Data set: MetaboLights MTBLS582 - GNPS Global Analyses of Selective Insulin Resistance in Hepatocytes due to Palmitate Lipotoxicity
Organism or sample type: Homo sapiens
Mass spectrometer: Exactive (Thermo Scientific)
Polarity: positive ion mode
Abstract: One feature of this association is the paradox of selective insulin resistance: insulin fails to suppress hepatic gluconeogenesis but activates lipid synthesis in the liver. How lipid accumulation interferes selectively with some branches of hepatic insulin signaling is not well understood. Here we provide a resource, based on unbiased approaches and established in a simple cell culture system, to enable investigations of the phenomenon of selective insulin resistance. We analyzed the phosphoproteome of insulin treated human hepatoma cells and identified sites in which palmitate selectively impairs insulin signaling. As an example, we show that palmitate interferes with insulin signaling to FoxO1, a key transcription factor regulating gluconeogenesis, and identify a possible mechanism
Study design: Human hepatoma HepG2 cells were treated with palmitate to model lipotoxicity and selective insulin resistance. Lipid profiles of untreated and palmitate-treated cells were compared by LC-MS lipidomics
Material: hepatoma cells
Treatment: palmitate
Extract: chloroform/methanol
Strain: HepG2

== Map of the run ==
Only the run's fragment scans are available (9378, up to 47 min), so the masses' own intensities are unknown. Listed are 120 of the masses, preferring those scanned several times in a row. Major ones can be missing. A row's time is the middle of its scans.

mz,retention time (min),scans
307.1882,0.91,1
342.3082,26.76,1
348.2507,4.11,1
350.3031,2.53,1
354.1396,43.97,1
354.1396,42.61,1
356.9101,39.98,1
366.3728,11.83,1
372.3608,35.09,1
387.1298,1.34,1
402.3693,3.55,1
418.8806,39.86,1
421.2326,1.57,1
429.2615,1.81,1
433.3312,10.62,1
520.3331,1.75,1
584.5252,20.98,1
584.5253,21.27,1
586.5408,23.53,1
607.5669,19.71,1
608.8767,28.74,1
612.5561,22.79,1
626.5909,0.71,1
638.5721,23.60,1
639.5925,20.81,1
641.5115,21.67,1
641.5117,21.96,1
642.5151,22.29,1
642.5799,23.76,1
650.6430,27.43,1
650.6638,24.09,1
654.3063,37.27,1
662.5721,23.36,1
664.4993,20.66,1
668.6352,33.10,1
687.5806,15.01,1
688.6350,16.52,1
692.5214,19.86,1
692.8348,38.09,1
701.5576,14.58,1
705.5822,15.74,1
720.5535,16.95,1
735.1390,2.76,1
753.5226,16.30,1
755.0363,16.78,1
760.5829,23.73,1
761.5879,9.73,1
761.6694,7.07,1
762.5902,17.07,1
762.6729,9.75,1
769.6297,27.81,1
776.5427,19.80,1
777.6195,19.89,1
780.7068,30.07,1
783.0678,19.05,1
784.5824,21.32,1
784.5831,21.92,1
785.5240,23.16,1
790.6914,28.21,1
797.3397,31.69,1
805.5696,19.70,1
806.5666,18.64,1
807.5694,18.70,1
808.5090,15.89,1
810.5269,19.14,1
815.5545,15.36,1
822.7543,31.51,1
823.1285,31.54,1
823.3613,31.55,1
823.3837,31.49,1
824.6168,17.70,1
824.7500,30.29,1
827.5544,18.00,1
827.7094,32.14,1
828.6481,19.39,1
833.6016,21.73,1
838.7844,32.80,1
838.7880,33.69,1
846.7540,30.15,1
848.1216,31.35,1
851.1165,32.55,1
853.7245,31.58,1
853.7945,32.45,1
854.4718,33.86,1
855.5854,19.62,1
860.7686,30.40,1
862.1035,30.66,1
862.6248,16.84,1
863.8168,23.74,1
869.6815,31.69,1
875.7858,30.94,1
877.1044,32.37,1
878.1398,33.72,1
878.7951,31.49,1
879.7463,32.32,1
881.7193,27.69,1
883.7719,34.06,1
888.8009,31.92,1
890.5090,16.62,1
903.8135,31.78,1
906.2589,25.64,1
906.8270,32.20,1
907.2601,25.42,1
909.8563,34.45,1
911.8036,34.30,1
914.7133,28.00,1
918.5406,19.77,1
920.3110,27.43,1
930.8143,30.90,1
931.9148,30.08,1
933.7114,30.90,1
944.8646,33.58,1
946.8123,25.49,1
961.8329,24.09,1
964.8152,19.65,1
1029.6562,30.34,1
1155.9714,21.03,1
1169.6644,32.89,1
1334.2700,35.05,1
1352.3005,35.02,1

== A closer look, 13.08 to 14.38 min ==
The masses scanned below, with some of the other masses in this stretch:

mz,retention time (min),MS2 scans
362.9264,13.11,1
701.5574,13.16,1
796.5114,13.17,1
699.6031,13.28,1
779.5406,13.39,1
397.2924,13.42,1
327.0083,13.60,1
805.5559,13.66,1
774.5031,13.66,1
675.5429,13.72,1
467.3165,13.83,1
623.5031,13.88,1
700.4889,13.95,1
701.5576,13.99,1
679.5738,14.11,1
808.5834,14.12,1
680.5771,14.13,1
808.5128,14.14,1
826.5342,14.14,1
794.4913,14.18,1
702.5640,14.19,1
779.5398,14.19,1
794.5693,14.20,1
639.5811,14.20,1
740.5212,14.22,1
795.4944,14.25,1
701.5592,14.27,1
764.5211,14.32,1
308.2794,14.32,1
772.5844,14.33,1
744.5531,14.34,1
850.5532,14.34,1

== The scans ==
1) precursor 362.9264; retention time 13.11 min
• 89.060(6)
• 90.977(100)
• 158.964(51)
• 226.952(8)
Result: Reads as salt cluster ion. (p = 0.94)

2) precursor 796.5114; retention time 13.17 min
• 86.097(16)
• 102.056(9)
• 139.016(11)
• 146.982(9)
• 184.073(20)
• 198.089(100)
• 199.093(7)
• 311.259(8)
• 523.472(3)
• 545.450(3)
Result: By mass alone: 102.056 C4H8NO2+, 86.097 C5H12N+. No confident formula. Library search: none.

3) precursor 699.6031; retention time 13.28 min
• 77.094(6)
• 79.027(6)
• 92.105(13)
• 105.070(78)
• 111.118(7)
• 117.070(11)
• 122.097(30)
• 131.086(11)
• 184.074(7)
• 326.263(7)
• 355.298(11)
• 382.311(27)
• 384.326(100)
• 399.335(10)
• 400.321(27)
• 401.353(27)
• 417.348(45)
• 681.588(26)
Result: Ion formula probably C44H79N2O4+. (p = 0.64).
Peak assignments:
  105.070 = C8H9+
  111.118 = C8H15+
  117.070 = C9H9+
  122.097 = C8H12N+
  131.086 = C10H11+
  355.298 = C20H39N2O3+
  382.311 = C26H40NO+
  417.348 = C26H45N2O2+
Candidates for C44H78N2O4 [M+H]+, with the chance of each:
  CCCCCCC(O)CC=CCCCCCCCC(=O)NCc1cccc(CNC(=O)CCCCCCCCCCC(O)CCCCCC)c1 (in silico): 0.15
  none of these: 0.85

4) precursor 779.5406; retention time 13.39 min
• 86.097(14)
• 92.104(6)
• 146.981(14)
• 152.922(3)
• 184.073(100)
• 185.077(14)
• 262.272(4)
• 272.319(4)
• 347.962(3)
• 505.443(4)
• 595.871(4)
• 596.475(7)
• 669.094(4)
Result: Ion formula probably C42H78NNaO8P+. What was isolated is the M+1 isotope of that ion. (p = 0.67)

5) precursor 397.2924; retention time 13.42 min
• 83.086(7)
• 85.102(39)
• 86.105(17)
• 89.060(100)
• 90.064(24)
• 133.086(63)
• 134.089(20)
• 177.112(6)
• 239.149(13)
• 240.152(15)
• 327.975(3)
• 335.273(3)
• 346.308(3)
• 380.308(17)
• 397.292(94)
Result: By mass alone: 133.086 C6H13O3+, 89.060 C4H9O2+, 85.102 C6H13+, 83.086 C6H11+. Often a marker: 133.086 (polyethylene glycol unit), 89.060 (polyethylene glycol unit); isomers are possible. No confident formula. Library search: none.

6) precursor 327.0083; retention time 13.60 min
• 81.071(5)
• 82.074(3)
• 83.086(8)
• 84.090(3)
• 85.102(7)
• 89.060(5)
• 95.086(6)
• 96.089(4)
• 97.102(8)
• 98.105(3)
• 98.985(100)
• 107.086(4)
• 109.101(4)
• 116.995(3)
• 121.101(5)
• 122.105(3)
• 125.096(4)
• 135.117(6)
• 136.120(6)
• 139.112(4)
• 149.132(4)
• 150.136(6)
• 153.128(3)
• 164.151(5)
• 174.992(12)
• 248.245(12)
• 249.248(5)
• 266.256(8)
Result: Ion formula probably C9H19Cl3O4P+.

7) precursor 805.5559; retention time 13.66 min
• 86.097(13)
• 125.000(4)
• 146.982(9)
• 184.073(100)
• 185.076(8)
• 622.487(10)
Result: Lipid PC 38:7 (C46H78NO8P, [M+H]+); chains and positions are not fixed. What was isolated is the M+1 isotope of that ion. (p = 0.92)

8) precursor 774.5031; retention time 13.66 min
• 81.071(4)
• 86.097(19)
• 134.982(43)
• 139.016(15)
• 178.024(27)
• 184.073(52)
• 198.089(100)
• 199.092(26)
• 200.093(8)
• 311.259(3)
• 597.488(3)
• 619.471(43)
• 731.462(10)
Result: Ion formula probably C42H74NNaO8P+. (p = 0.52).
Peak assignments:
  86.097 = C5H12N+
  134.982 = CH5NaO4P+
  178.024 = C3H10NNaO4P+

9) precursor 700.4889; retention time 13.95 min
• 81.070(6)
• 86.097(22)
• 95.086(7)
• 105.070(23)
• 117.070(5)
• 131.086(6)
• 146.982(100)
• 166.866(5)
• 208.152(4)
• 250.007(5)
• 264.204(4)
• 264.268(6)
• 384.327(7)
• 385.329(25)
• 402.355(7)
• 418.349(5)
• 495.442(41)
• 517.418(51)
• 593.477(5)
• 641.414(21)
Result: A weak lead: PC 28:0, C36H72NO8P, [M+Na]+. (p = 0.56).
Peak assignments:
  81.070 = C6H9+
  86.097 = C5H12N+
  95.086 = C7H11+
  105.070 = C8H9+
  117.070 = C9H9+
  131.086 = C10H11+
  146.982 = C2H5NaO4P+
  384.327 = C26H42NO+

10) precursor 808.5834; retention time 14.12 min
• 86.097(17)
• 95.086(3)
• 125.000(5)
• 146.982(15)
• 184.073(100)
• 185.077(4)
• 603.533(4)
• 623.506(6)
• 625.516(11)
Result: Ion formula probably C44H84NNaO8P+. (p = 0.52).
Peak assignments:
  86.097 = C5H12N+
  146.982 = C2H5NaO4P+
  623.506 = C41H67O4+

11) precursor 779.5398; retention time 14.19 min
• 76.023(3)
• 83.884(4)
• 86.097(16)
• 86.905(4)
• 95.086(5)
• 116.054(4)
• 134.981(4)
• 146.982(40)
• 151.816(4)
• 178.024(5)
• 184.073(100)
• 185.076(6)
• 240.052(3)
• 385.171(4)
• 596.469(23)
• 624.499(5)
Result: The ion is C42H78NNaO8P+. (p = 0.91) Class: Glycerophospholipids. What was isolated is the M+1 isotope of that ion.

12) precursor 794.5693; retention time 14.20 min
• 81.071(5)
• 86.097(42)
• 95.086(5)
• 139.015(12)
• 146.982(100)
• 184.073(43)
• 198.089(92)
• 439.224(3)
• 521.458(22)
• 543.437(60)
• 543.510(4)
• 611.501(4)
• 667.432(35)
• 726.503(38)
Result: The ion is C45H81NO8P+. (p = 0.98). Class: Glycerophospholipids.
Peak assignments:
  81.071 = C6H9+
  86.097 = C5H12N+
  95.086 = C7H11+
  139.015 = C3H8O4P+
  184.073 = C5H15NO4P+
  198.089 = C6H17NO4P+
  521.458 = C33H61O4+
  726.503 = C44H71O6P+•

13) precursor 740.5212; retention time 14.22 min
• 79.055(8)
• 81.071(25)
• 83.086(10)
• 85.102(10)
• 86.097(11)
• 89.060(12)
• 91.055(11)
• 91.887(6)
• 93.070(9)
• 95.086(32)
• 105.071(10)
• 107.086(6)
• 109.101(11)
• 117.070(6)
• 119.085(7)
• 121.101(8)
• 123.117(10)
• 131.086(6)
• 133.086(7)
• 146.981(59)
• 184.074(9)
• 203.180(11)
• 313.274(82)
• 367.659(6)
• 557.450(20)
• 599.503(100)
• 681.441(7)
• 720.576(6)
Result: Ion formula probably C41H75NO8P+. (p = 0.87).
Peak assignments:
  79.055 = C6H7+
  81.071 = C6H9+
  83.086 = C6H11+
  85.102 = C6H13+
  86.097 = C5H12N+
  91.055 = C7H7+
  93.070 = C7H9+
  95.086 = C7H11+
  105.071 = C8H9+
  107.086 = C8H11+
  109.101 = C8H13+
  117.070 = C9H9+
  119.085 = C9H11+
  121.101 = C9H13+
  123.117 = C9H15+
  131.086 = C10H11+
  184.074 = C5H15NO4P+
  203.180 = C15H23+
  313.274 = C19H37O3+

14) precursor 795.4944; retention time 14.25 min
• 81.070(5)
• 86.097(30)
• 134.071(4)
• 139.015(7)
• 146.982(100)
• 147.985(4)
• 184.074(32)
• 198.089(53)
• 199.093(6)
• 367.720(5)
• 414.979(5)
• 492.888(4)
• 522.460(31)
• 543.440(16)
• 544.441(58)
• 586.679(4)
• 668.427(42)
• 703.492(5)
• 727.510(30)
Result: By mass alone: 86.097 C5H12N+, 81.070 C6H9+. No confident formula. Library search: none.

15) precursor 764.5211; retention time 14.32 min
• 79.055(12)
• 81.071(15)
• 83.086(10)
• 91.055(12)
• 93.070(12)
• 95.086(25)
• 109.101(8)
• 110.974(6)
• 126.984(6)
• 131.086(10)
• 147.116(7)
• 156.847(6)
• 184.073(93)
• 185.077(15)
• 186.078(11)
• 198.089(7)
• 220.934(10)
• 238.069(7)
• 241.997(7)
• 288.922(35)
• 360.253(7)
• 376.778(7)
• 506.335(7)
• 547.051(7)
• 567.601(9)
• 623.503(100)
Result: The ion is C43H75NO8P+. (p = 0.99).
Peak assignments:
  79.055 = C6H7+
  81.071 = C6H9+
  83.086 = C6H11+
  91.055 = C7H7+
  93.070 = C7H9+
  95.086 = C7H11+
  109.101 = C8H13+
  131.086 = C10H11+
  184.073 = C5H15NO4P+
  198.089 = C6H17NO4P+

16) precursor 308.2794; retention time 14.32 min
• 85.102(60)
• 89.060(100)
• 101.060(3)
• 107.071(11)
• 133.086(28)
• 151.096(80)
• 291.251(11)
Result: Tentatively 2-[2-(2-decoxyethoxy)ethoxy]ethanol, CCCCCCCCCCOCCOCCOCCO or a related isomer (C16H34O4, [M+NH4]+). (p = 0.52).
Peak assignments:
  85.102 = C6H13+
  107.071 = C4H11O3+
  151.096 = C6H15O4+
Candidates for C16H34O4 [M+NH4]+, with the chance of each:
  2-[2-(2-decoxyethoxy)ethoxy]ethanol, CCCCCCCCCCOCCOCCOCCO: 0.44
  2-[2-[2-(8-methylnonoxy)ethoxy]ethoxy]ethanol, CC(C)CCCCCCCOCCOCCOCCO: 0.11
  none of these: 0.45

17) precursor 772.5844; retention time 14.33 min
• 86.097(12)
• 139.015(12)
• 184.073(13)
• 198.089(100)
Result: The ion is C43H83NO8P+. (p = 0.99).
Peak assignments:
  86.097 = C5H12N+
  139.015 = C3H8O4P+
  184.073 = C5H15NO4P+
  198.089 = C6H17NO4P+
Candidates for C43H83NO8P [M]+, with the chance of each:
  CCCCCC=CCC=CCCCCCCCC(=O)OC(COC(=O)CCCCCCCCCCCCCCC)COP(=O)(OC)OCC[N+](C)(C)C (in silico): 0.16
  none of these: 0.84

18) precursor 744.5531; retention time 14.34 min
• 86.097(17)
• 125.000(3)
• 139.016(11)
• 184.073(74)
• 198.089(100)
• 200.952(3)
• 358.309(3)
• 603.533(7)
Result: The ion is C41H79NO8P+. (p = 0.97).
Peak assignments:
  86.097 = C5H12N+
  139.016 = C3H8O4P+
  184.073 = C5H15NO4P+
  198.089 = C6H17NO4P+

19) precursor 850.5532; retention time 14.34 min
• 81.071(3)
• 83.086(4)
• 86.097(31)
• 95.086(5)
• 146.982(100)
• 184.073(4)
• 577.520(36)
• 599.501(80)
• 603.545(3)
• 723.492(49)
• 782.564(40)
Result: By mass alone: 95.086 C7H11+, 86.097 C5H12N+. No confident formula. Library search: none.

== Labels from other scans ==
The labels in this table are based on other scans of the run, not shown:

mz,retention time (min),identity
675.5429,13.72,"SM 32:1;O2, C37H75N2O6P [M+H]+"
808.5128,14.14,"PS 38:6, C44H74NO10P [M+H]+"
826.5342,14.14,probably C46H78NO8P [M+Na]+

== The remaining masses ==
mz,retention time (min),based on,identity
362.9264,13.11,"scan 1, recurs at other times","probably a salt cluster ion (perhaps background, or a peak's tail)"
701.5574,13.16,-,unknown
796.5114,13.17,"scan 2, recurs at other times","unknown (perhaps background, or a peak's tail)"
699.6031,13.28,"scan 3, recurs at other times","tentatively C44H79N2O4+ (perhaps background, or a peak's tail)"
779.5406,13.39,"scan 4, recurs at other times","perhaps an isotope peak of C42H78NNaO8P+ (perhaps background, or a peak's tail)"
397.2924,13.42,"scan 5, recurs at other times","unknown (perhaps background, or a peak's tail)"
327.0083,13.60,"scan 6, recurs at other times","tentatively C9H19Cl3O4P+ (perhaps background, or a peak's tail)"
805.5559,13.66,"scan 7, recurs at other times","perhaps an isotope peak of C46H79NO8P+ (perhaps background, or a peak's tail)"
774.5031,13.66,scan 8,tentatively C42H74NNaO8P+
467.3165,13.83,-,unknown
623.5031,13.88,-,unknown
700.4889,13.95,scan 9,"tentatively PC 28:0, C36H72NO8P [M+Na]+"
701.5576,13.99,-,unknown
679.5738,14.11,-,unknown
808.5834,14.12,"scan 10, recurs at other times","tentatively C44H84NNaO8P+ (perhaps background, or a peak's tail)"
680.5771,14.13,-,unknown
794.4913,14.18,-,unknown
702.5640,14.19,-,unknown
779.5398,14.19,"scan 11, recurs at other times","perhaps an isotope peak of C42H78NNaO8P+ (perhaps background, or a peak's tail)"
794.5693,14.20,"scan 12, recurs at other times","C45H81NO8P+ (perhaps background, or a peak's tail)"
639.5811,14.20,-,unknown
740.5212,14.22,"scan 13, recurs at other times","tentatively C41H75NO8P+ (perhaps background, or a peak's tail)"
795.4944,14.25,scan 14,unknown
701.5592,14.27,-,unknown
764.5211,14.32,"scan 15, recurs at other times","C43H75NO8P+ (perhaps background, or a peak's tail)"
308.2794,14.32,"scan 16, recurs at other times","tentatively 2-[2-(2-decoxyethoxy)ethoxy]ethanol or an isomer, C16H34O4 [M+NH4]+, usually a lab contaminant (perhaps background, or a peak's tail)"
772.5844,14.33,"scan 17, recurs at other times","C43H83NO8P+ (perhaps background, or a peak's tail)"
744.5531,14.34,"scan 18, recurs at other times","C41H79NO8P+ (perhaps background, or a peak's tail)"
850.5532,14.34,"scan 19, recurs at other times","unknown (perhaps background, or a peak's tail)"